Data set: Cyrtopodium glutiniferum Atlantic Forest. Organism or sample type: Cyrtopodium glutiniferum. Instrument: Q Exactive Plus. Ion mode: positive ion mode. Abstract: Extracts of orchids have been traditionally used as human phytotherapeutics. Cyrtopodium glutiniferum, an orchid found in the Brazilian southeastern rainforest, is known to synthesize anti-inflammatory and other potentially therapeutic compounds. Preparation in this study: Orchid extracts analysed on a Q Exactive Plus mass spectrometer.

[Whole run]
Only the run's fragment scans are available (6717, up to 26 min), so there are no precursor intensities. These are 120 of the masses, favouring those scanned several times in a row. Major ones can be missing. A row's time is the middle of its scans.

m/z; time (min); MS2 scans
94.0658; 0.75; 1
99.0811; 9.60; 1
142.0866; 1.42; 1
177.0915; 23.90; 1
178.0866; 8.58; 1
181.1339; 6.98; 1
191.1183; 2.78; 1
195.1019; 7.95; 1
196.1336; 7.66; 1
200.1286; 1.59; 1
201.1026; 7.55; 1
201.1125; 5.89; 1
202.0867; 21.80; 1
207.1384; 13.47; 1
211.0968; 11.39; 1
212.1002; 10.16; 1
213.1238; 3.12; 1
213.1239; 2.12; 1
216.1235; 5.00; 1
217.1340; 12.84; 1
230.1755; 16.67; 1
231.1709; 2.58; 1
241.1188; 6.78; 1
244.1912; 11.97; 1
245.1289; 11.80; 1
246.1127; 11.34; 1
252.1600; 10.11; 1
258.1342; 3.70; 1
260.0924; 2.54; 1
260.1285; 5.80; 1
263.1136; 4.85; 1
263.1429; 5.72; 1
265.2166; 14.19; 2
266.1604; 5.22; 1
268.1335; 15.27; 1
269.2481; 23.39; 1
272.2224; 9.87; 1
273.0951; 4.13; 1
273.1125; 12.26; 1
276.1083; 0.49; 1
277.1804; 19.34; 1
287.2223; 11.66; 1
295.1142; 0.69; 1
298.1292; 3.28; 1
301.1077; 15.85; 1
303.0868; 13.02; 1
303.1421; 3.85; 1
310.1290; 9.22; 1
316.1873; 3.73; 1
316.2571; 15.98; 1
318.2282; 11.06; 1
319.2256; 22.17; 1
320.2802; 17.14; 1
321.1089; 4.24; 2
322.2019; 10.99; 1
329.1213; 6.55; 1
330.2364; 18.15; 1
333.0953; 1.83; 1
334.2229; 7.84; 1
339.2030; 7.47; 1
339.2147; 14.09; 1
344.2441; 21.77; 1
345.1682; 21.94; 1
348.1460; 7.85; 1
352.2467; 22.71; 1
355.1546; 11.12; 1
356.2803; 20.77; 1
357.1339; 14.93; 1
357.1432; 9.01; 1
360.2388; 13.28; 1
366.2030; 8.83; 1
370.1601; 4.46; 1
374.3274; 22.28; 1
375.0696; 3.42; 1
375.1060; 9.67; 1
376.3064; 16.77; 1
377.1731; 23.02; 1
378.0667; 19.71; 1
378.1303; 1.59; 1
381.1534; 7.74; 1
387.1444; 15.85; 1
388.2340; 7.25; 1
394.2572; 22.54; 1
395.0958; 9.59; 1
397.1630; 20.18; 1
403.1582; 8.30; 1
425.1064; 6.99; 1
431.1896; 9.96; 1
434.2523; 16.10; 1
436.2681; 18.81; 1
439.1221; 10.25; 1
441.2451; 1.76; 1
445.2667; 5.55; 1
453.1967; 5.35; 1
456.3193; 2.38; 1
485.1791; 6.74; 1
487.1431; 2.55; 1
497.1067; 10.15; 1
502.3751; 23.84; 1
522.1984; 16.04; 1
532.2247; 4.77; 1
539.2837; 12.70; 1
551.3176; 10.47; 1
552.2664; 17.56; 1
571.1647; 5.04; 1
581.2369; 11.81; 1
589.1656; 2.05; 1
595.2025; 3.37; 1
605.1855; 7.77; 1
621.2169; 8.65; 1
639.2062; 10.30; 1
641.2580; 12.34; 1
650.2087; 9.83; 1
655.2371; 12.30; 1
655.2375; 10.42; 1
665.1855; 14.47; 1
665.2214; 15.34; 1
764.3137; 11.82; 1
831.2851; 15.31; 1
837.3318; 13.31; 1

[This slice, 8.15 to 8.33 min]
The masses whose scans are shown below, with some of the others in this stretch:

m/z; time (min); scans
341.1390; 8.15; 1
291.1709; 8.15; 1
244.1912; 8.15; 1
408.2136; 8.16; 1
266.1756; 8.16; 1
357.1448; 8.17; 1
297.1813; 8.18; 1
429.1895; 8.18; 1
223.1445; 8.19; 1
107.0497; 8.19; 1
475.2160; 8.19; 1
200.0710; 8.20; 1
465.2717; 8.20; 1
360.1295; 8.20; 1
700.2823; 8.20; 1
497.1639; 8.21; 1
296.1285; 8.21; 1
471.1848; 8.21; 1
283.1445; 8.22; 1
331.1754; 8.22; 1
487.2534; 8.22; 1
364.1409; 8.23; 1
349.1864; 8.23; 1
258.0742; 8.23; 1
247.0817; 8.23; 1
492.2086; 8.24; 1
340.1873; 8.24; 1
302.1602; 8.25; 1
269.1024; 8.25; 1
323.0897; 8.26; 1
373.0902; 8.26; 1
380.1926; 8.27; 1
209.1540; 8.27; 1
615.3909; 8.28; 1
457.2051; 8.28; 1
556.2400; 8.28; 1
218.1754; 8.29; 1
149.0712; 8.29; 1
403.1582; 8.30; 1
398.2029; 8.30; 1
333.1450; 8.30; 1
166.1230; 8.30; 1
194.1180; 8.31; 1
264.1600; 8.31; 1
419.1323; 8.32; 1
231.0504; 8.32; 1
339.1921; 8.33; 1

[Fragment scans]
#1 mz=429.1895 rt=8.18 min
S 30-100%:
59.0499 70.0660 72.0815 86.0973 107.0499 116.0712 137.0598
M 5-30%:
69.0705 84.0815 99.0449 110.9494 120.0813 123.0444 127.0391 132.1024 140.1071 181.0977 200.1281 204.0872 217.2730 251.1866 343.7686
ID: By mass alone: 132.1024 C6H14NO2+, 123.0444 C7H7O2+, 120.0813 C8H10N+, 116.0712 C5H10NO2+, 107.0499 C7H7O+, 99.0449 C5H7O2+, 86.0973 C5H12N+, 84.0815 C5H10N+, 72.0815 C4H10N+, 69.0705 C5H9+, 59.0499 C3H7O+. Formula: undetermined. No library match.

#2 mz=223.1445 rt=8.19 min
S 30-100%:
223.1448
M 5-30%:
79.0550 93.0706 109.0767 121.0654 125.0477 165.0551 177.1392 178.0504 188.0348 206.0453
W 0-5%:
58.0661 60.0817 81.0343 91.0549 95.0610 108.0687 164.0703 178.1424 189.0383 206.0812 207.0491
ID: Ion formula C12H19N2O2+; adduct and structure open.
Fragment ions: 58.0661 C3H8N+ | 60.0817 C3H10N+ | 79.0550 C6H7+ | 81.0343 C5H5O+ | 91.0549 C7H7+ | 93.0706 C7H9+ | 95.0610 C5H7N2+ | 108.0687 C6H8N2+• | 109.0767 C6H9N2+ | 121.0654 C8H9O+ | 125.0477 C6H7NO2+• | 177.1392 C11H17N2+ loss of CH2O2 | 223.1448 precursor

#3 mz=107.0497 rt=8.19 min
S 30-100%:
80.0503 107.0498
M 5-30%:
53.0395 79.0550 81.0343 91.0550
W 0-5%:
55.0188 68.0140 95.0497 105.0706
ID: Ion formula C7H7O+; adduct and structure open. Possibly formed in the source.

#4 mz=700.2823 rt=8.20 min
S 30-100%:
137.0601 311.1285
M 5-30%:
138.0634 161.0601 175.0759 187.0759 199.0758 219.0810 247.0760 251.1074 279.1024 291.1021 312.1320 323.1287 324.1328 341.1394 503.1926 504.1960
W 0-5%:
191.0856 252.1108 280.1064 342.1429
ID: Tentatively COc1cc(C2Oc3c(OC)cc(C=CCOC4OC(CO)C(O)C(O)C4O)cc3C2CO)ccc1OC1OC(CO)C(O)C(O)C1O or a related isomer (C32H42O16, [M+NH4]+). Class: 2-arylbenzofuran flavonoids.
Fragment ions: 137.0601 C8H9O2+ | 161.0601 C10H9O2+ | 175.0759 C11H11O2+ | 187.0759 C12H11O2+ | 191.0856 C15H11+ | 199.0758 C13H11O2+ | 219.0810 C16H11O+ | 247.0760 C17H11O2+ | 251.1074 C17H15O2+ | 279.1024 C18H15O3+ | 323.1287 C20H19O4+ | 341.1394 C20H21O5+ | 503.1926 C26H31O10+

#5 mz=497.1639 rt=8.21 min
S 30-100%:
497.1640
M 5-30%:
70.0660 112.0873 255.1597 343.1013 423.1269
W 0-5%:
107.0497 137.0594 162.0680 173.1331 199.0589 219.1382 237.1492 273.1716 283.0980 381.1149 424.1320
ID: By mass alone: 112.0873 C5H10N3+, 70.0660 C4H8N+. Formula: undetermined. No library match.

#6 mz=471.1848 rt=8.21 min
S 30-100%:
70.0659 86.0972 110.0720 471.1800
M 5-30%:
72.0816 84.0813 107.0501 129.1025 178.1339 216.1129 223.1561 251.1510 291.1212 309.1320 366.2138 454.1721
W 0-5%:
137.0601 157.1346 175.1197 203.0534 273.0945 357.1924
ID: Mass differences fit C6H10O5 to 309.1320, C6H12O6 to 291.1212. By mass alone: 157.1346 C8H17N2O+, 110.0720 C5H8N3+, 107.0501 C7H7O+, 86.0972 C5H12N+, 84.0813 C5H10N+, 72.0816 C4H10N+, 70.0659 C4H8N+. Formula: undetermined. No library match.

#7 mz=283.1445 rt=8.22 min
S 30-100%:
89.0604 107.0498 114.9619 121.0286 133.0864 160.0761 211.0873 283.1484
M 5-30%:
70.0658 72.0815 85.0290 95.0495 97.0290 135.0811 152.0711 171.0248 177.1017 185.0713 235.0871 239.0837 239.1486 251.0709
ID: Ion C17H19N2O2+, likely [M+H]+ of C17H18N2O2; structure open. A better scan would help confirm this.
Fragment ions: 70.0658 C4H8N+ | 72.0815 C4H10N+ | 85.0290 C4H5O2+ | 95.0495 C6H7O+ | 97.0290 C5H5O2+ | 107.0498 C7H7O+ | 121.0286 C7H5O2+ | 135.0811 C9H11O+ | 152.0711 C8H10NO2+ | 160.0761 C10H10NO+ | 185.0713 C11H9N2O+ loss of C6H10O | 211.0873 C13H11N2O+ loss of C4H8O | 235.0871 C15H11N2O+ | 239.0837 C14H11N2O2+ loss of C3H8 | 283.1484 precursor
Structure candidates for C17H18N2O2 [M+H]+, most likely first: Oc1ccc(CNCCc2c[nH]c3ccc(O)cc23)cc1 (in silico) (13%) | not listed (87%)

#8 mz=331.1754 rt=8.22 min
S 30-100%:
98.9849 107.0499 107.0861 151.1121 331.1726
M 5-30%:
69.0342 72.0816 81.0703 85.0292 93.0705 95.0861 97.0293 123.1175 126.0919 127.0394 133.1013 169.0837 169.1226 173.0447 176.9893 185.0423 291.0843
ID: Ion C16H27O7+, likely [M+H]+ of C16H26O7; structure open.
Fragment ions: 69.0342 C4H5O+ | 81.0703 C6H9+ | 85.0292 C4H5O2+ | 93.0705 C7H9+ | 95.0861 C7H11+ | 97.0293 C5H5O2+ | 107.0499 C7H7O+ | 107.0861 C8H11+ | 123.1175 C9H15+ | 127.0394 C6H7O3+ | 133.1013 C10H13+ | 151.1121 C10H15O+ | 169.1226 C10H17O2+ | 173.0447 C7H9O5+

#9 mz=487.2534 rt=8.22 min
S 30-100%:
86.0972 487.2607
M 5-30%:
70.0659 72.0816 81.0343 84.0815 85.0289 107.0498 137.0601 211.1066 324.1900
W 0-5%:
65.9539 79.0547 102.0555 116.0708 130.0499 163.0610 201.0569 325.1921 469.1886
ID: By mass alone: 163.0610 C6H11O5+, 116.0708 C5H10NO2+, 107.0498 C7H7O+, 102.0555 C4H8NO2+, 86.0972 C5H12N+, 85.0289 C4H5O2+, 84.0815 C5H10N+, 81.0343 C5H5O+, 79.0547 C6H7+, 72.0816 C4H10N+, 70.0659 C4H8N+. Formula: undetermined. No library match.

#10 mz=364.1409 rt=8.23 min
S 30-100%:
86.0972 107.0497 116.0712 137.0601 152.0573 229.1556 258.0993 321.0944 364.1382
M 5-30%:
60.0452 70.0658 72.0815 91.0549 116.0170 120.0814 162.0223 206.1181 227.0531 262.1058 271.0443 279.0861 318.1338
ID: By mass alone: 120.0814 C8H10N+, 116.0712 C5H10NO2+, 107.0497 C7H7O+, 91.0549 C7H7+, 86.0972 C5H12N+, 72.0815 C4H10N+, 70.0658 C4H8N+, 60.0452 C2H6NO+. Formula: undetermined. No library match.

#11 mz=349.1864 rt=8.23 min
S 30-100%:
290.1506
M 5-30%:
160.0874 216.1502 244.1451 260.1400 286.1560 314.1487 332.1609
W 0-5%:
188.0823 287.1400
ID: Best ion formula, uncertain: C16H29O8+. This ion alone may not settle the call. Much of the strong signal is not assigned to this ion.

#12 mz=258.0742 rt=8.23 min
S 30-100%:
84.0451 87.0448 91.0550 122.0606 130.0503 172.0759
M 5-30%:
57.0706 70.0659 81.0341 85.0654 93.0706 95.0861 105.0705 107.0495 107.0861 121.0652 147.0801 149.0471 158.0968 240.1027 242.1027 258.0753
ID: By mass alone: 149.0471 C6H5N4O+, 130.0503 C5H8NO3+, 122.0606 C7H8NO+, 121.0652 C8H9O+, 107.0861 C8H11+, 107.0495 C7H7O+, 105.0705 C8H9+, 95.0861 C7H11+, 93.0706 C7H9+, 91.0550 C7H7+, 87.0448 C4H7O2+, 85.0654 C5H9O+, 84.0451 C4H6NO+, 81.0341 C5H5O+, 70.0659 C4H8N+, 57.0706 C4H9+. Formula: undetermined. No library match.

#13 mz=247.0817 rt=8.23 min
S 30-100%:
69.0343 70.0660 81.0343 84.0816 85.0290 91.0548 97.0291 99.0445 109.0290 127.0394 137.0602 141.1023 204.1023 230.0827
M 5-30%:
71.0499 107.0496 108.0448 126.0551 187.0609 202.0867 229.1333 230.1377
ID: Mass differences fit C2H4O2 to 187.0609, C6H10O5 to 85.0290, C6H8O6 to 71.0499. By mass alone: 127.0394 C6H7O3+, 109.0290 C6H5O2+, 108.0448 C6H6NO+, 107.0496 C7H7O+, 99.0445 C5H7O2+, 97.0291 C5H5O2+, 85.0290 C4H5O2+, 84.0816 C5H10N+, 81.0343 C5H5O+, 71.0499 C4H7O+, 70.0660 C4H8N+, 69.0343 C4H5O+. Formula: undetermined. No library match.

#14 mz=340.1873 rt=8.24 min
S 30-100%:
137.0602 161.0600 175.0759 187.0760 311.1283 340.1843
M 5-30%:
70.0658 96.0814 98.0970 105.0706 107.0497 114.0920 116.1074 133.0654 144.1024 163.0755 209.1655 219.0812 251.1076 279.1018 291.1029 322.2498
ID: By mass alone: 144.1024 C7H14NO2+, 116.1074 C6H14NO+, 114.0920 C6H12NO+, 107.0497 C7H7O+, 105.0706 C8H9+, 98.0970 C6H12N+, 96.0814 C6H10N+, 70.0658 C4H8N+. Formula: undetermined. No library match.

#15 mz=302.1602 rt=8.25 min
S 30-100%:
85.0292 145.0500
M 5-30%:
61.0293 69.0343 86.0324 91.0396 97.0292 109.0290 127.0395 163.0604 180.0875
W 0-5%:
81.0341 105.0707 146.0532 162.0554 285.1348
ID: Level 2: Phenylethyl 2-Glucoside | C14H20O6 | [M+NH4]+ | OCC1OC(OCCc2ccccc2)C(O)C(O)C1O Stereochemistry is not determined.
Fragment ions: 61.0293 C2H5O2+ | 69.0343 C4H5O+ | 81.0341 C5H5O+ | 85.0292 C4H5O2+ | 91.0396 C3H7O3+ | 97.0292 C5H5O2+ | 105.0707 C8H9+ | 109.0290 C6H5O2+ | 127.0395 C6H7O3+ | 145.0500 C6H9O4+ | 163.0604 C6H11O5+ | 180.0875 C6H14NO5+ | 285.1348 C14H21O6+ loss of NH3

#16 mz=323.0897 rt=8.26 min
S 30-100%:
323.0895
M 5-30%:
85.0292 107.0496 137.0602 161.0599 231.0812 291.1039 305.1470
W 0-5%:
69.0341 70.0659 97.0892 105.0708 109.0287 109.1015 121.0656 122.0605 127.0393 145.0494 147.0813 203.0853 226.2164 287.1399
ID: Elutes with scan 15, and the two masses fit one molecule, C14H20O6, as [M+NH4]+ there and [M+K]+ here. Going by this scan only: By mass alone: 127.0393 C6H7O3+, 122.0605 C7H8NO+, 121.0656 C8H9O+, 109.1015 C8H13+, 109.0287 C6H5O2+, 107.0496 C7H7O+, 105.0708 C8H9+, 85.0292 C4H5O2+, 70.0659 C4H8N+, 69.0341 C4H5O+. Formula: undetermined. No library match.

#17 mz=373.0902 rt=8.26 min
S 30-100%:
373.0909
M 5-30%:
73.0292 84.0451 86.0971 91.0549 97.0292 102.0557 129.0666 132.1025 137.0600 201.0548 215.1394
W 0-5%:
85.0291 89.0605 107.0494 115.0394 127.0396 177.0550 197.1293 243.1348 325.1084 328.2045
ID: By mass alone: 132.1025 C6H14NO2+, 129.0666 C5H9N2O2+, 127.0396 C6H7O3+, 115.0394 C5H7O3+, 107.0494 C7H7O+, 102.0557 C4H8NO2+, 97.0292 C5H5O2+, 91.0549 C7H7+, 89.0605 C4H9O2+, 86.0971 C5H12N+, 85.0291 C4H5O2+, 84.0451 C4H6NO+, 73.0292 C3H5O2+. Formula: undetermined. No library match.

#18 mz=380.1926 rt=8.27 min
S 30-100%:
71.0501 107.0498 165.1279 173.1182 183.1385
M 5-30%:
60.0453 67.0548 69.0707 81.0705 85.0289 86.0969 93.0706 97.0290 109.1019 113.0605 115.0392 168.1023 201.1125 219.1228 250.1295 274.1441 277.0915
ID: By mass alone: 173.1182 C9H17O3+, 165.1279 C11H17O+, 115.0392 C5H7O3+, 113.0605 C6H9O2+, 109.1019 C8H13+, 107.0498 C7H7O+, 97.0290 C5H5O2+, 93.0706 C7H9+, 86.0969 C5H12N+, 85.0289 C4H5O2+, 81.0705 C6H9+, 69.0707 C5H9+, 67.0548 C5H7+. Formula: undetermined. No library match.

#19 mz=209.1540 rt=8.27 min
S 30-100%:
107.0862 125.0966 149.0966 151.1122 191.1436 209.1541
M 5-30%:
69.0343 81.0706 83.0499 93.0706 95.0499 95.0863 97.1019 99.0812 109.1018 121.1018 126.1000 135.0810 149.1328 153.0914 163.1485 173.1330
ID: Ion formula C13H21O2+; adduct and structure open.
Fragment ions: 69.0343 C4H5O+ | 81.0706 C6H9+ | 83.0499 C5H7O+ | 93.0706 C7H9+ | 95.0499 C6H7O+ | 95.0863 C7H11+ | 97.1019 C7H13+ | 99.0812 C6H11O+ | 107.0862 C8H11+ | 109.1018 C8H13+ | 121.1018 C9H13+ loss of C4H8O2 | 125.0966 C8H13O+ loss of C5H8O | 135.0810 C9H11O+ loss of C4H10O | 149.0966 C10H13O+ loss of C3H8O | 149.1328 C11H17+ loss of C2H4O2 | 151.1122 C10H15O+ loss of C3H6O | 153.0914 C9H13O2+ loss of C4H8 | 163.1485 C12H19+ loss of CH2O2 | 173.1330 C13H17+ loss of 2 H2O | 191.1436 C13H19O+ loss of H2O | 209.1541 precursor

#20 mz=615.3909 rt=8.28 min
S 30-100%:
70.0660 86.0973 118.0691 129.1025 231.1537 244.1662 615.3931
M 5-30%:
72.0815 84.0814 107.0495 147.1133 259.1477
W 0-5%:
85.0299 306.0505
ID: By mass alone: 147.1133 C6H15N2O2+, 129.1025 C6H13N2O+, 107.0495 C7H7O+, 86.0973 C5H12N+, 84.0814 C5H10N+, 72.0815 C4H10N+. Formula: undetermined. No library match.

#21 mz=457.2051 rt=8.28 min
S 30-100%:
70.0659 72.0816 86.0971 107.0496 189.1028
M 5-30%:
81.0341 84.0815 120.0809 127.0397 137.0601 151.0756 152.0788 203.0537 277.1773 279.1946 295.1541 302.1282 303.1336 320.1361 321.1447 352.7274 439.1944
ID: By mass alone: 127.0397 C6H7O3+, 107.0496 C7H7O+, 86.0971 C5H12N+, 84.0815 C5H10N+, 81.0341 C5H5O+, 72.0816 C4H10N+, 70.0659 C4H8N+. Formula: undetermined. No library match.

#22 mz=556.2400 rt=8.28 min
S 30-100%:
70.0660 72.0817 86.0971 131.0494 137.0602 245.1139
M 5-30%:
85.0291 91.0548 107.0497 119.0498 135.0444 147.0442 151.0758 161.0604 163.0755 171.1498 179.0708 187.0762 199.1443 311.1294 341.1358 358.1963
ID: Ion formula C26H38NO12+; adduct and structure open.
Fragment ions: 85.0291 C4H5O2+ | 91.0548 C7H7+ | 107.0497 C7H7O+ | 119.0498 C8H7O+ | 131.0494 C9H7O+ | 135.0444 C8H7O2+ | 137.0602 C8H9O2+ | 147.0442 C9H7O2+ | 151.0758 C9H11O2+ | 161.0604 C10H9O2+ | 163.0755 C10H11O2+ | 179.0708 C10H11O3+ | 187.0762 C12H11O2+

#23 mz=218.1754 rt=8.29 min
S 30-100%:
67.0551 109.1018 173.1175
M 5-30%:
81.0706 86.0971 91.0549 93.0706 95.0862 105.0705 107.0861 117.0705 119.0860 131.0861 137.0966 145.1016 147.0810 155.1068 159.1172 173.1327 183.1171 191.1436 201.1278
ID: Ion formula C11H24NO3+; adduct and structure open. A better scan would help confirm this.
Fragment ions: 67.0551 C5H7+ | 81.0706 C6H9+ | 86.0971 C5H12N+ | 91.0549 C7H7+ | 93.0706 C7H9+ | 95.0862 C7H11+ | 105.0705 C8H9+ | 107.0861 C8H11+ | 109.1018 C8H13+ | 117.0705 C9H9+ | 119.0860 C9H11+ | 137.0966 C9H13O+ | 155.1068 C9H15O2+ | 173.1175 C9H17O3+ loss of C2H7N

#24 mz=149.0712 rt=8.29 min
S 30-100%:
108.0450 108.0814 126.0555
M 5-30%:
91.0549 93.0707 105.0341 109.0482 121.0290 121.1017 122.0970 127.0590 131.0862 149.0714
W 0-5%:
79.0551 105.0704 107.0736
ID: Best ion formula, uncertain: C8H9N2O+. Possibly formed in the source. Much of the strong signal is not assigned to this ion.

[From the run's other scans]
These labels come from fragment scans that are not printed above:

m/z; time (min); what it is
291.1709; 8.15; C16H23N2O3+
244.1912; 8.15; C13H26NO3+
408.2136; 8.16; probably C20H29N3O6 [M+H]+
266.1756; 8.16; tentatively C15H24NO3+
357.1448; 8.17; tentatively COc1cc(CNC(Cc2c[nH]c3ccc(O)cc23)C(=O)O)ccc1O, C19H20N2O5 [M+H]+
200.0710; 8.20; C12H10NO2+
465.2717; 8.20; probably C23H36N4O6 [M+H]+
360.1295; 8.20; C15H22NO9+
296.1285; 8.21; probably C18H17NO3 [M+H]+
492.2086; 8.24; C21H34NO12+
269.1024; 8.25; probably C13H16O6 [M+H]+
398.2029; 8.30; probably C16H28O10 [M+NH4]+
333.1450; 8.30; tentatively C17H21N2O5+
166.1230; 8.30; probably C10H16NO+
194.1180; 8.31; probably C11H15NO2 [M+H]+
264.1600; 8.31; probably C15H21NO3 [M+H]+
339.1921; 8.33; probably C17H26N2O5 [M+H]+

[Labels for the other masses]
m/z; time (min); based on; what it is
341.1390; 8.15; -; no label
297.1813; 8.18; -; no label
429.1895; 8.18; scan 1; no label
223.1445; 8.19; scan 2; C12H19N2O2+
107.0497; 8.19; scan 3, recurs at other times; probably C7H7O+ (perhaps background, or a peak's tail)
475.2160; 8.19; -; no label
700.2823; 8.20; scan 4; tentatively COc1cc(C2Oc3c(OC)cc(C=CCOC4OC(CO)C(O)C(O)C4O)cc3C2CO)ccc1OC1OC(CO)C(O)C(O)C1O or an isomer, C32H42O16 [M+NH4]+
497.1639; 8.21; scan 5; no label
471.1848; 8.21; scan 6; no label
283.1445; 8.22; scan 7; probably C17H18N2O2 [M+H]+
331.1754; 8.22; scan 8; probably C16H26O7 [M+H]+
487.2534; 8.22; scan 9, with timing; probably [M+Na]+ of the molecule that gives 465.2717 (C23H36N4O6)
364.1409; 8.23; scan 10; no label
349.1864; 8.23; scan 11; tentatively C16H29O8+ (the spectrum may be mixed)
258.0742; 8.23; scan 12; no label
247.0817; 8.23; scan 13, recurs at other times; no label (perhaps background, or a peak's tail)
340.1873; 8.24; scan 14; no label
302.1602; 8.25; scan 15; putatively Phenylethyl 2-Glucoside or an isomer, C14H20O6 [M+NH4]+
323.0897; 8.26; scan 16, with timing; probably [M+K]+ of the molecule that gives 302.1602 (putatively Phenylethyl 2-Glucoside or an isomer)
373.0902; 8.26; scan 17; no label
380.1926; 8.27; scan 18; no label
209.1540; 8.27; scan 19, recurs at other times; C13H21O2+ (perhaps background, or a peak's tail)
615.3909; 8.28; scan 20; no label
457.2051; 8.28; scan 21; no label
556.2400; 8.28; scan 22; C26H38NO12+
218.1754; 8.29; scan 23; probably C11H24NO3+
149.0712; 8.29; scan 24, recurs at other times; tentatively C8H9N2O+ (the spectrum may be mixed) (perhaps background, or a peak's tail)
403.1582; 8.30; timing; probably [M+Na]+ of the molecule that gives 398.2029 (C16H28O10)
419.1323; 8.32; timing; probably [M+K]+ of the molecule that gives 398.2029 (C16H28O10)
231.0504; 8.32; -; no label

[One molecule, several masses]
- At 8.20 min, 2 masses probably come from one molecule, C23H36N4O6: 465.2717 [M+H]+ and 487.2534 [M+Na]+.
- At 8.25 min, 2 masses probably come from one molecule, putatively Phenylethyl 2-Glucoside or an isomer (C14H20O6): 302.1602 [M+NH4]+ and 323.0897 [M+K]+.
- At 8.30 min, 3 masses probably come from one molecule, C16H28O10: 398.2029 [M+NH4]+, 403.1582 [M+Na]+ and 419.1323 [M+K]+.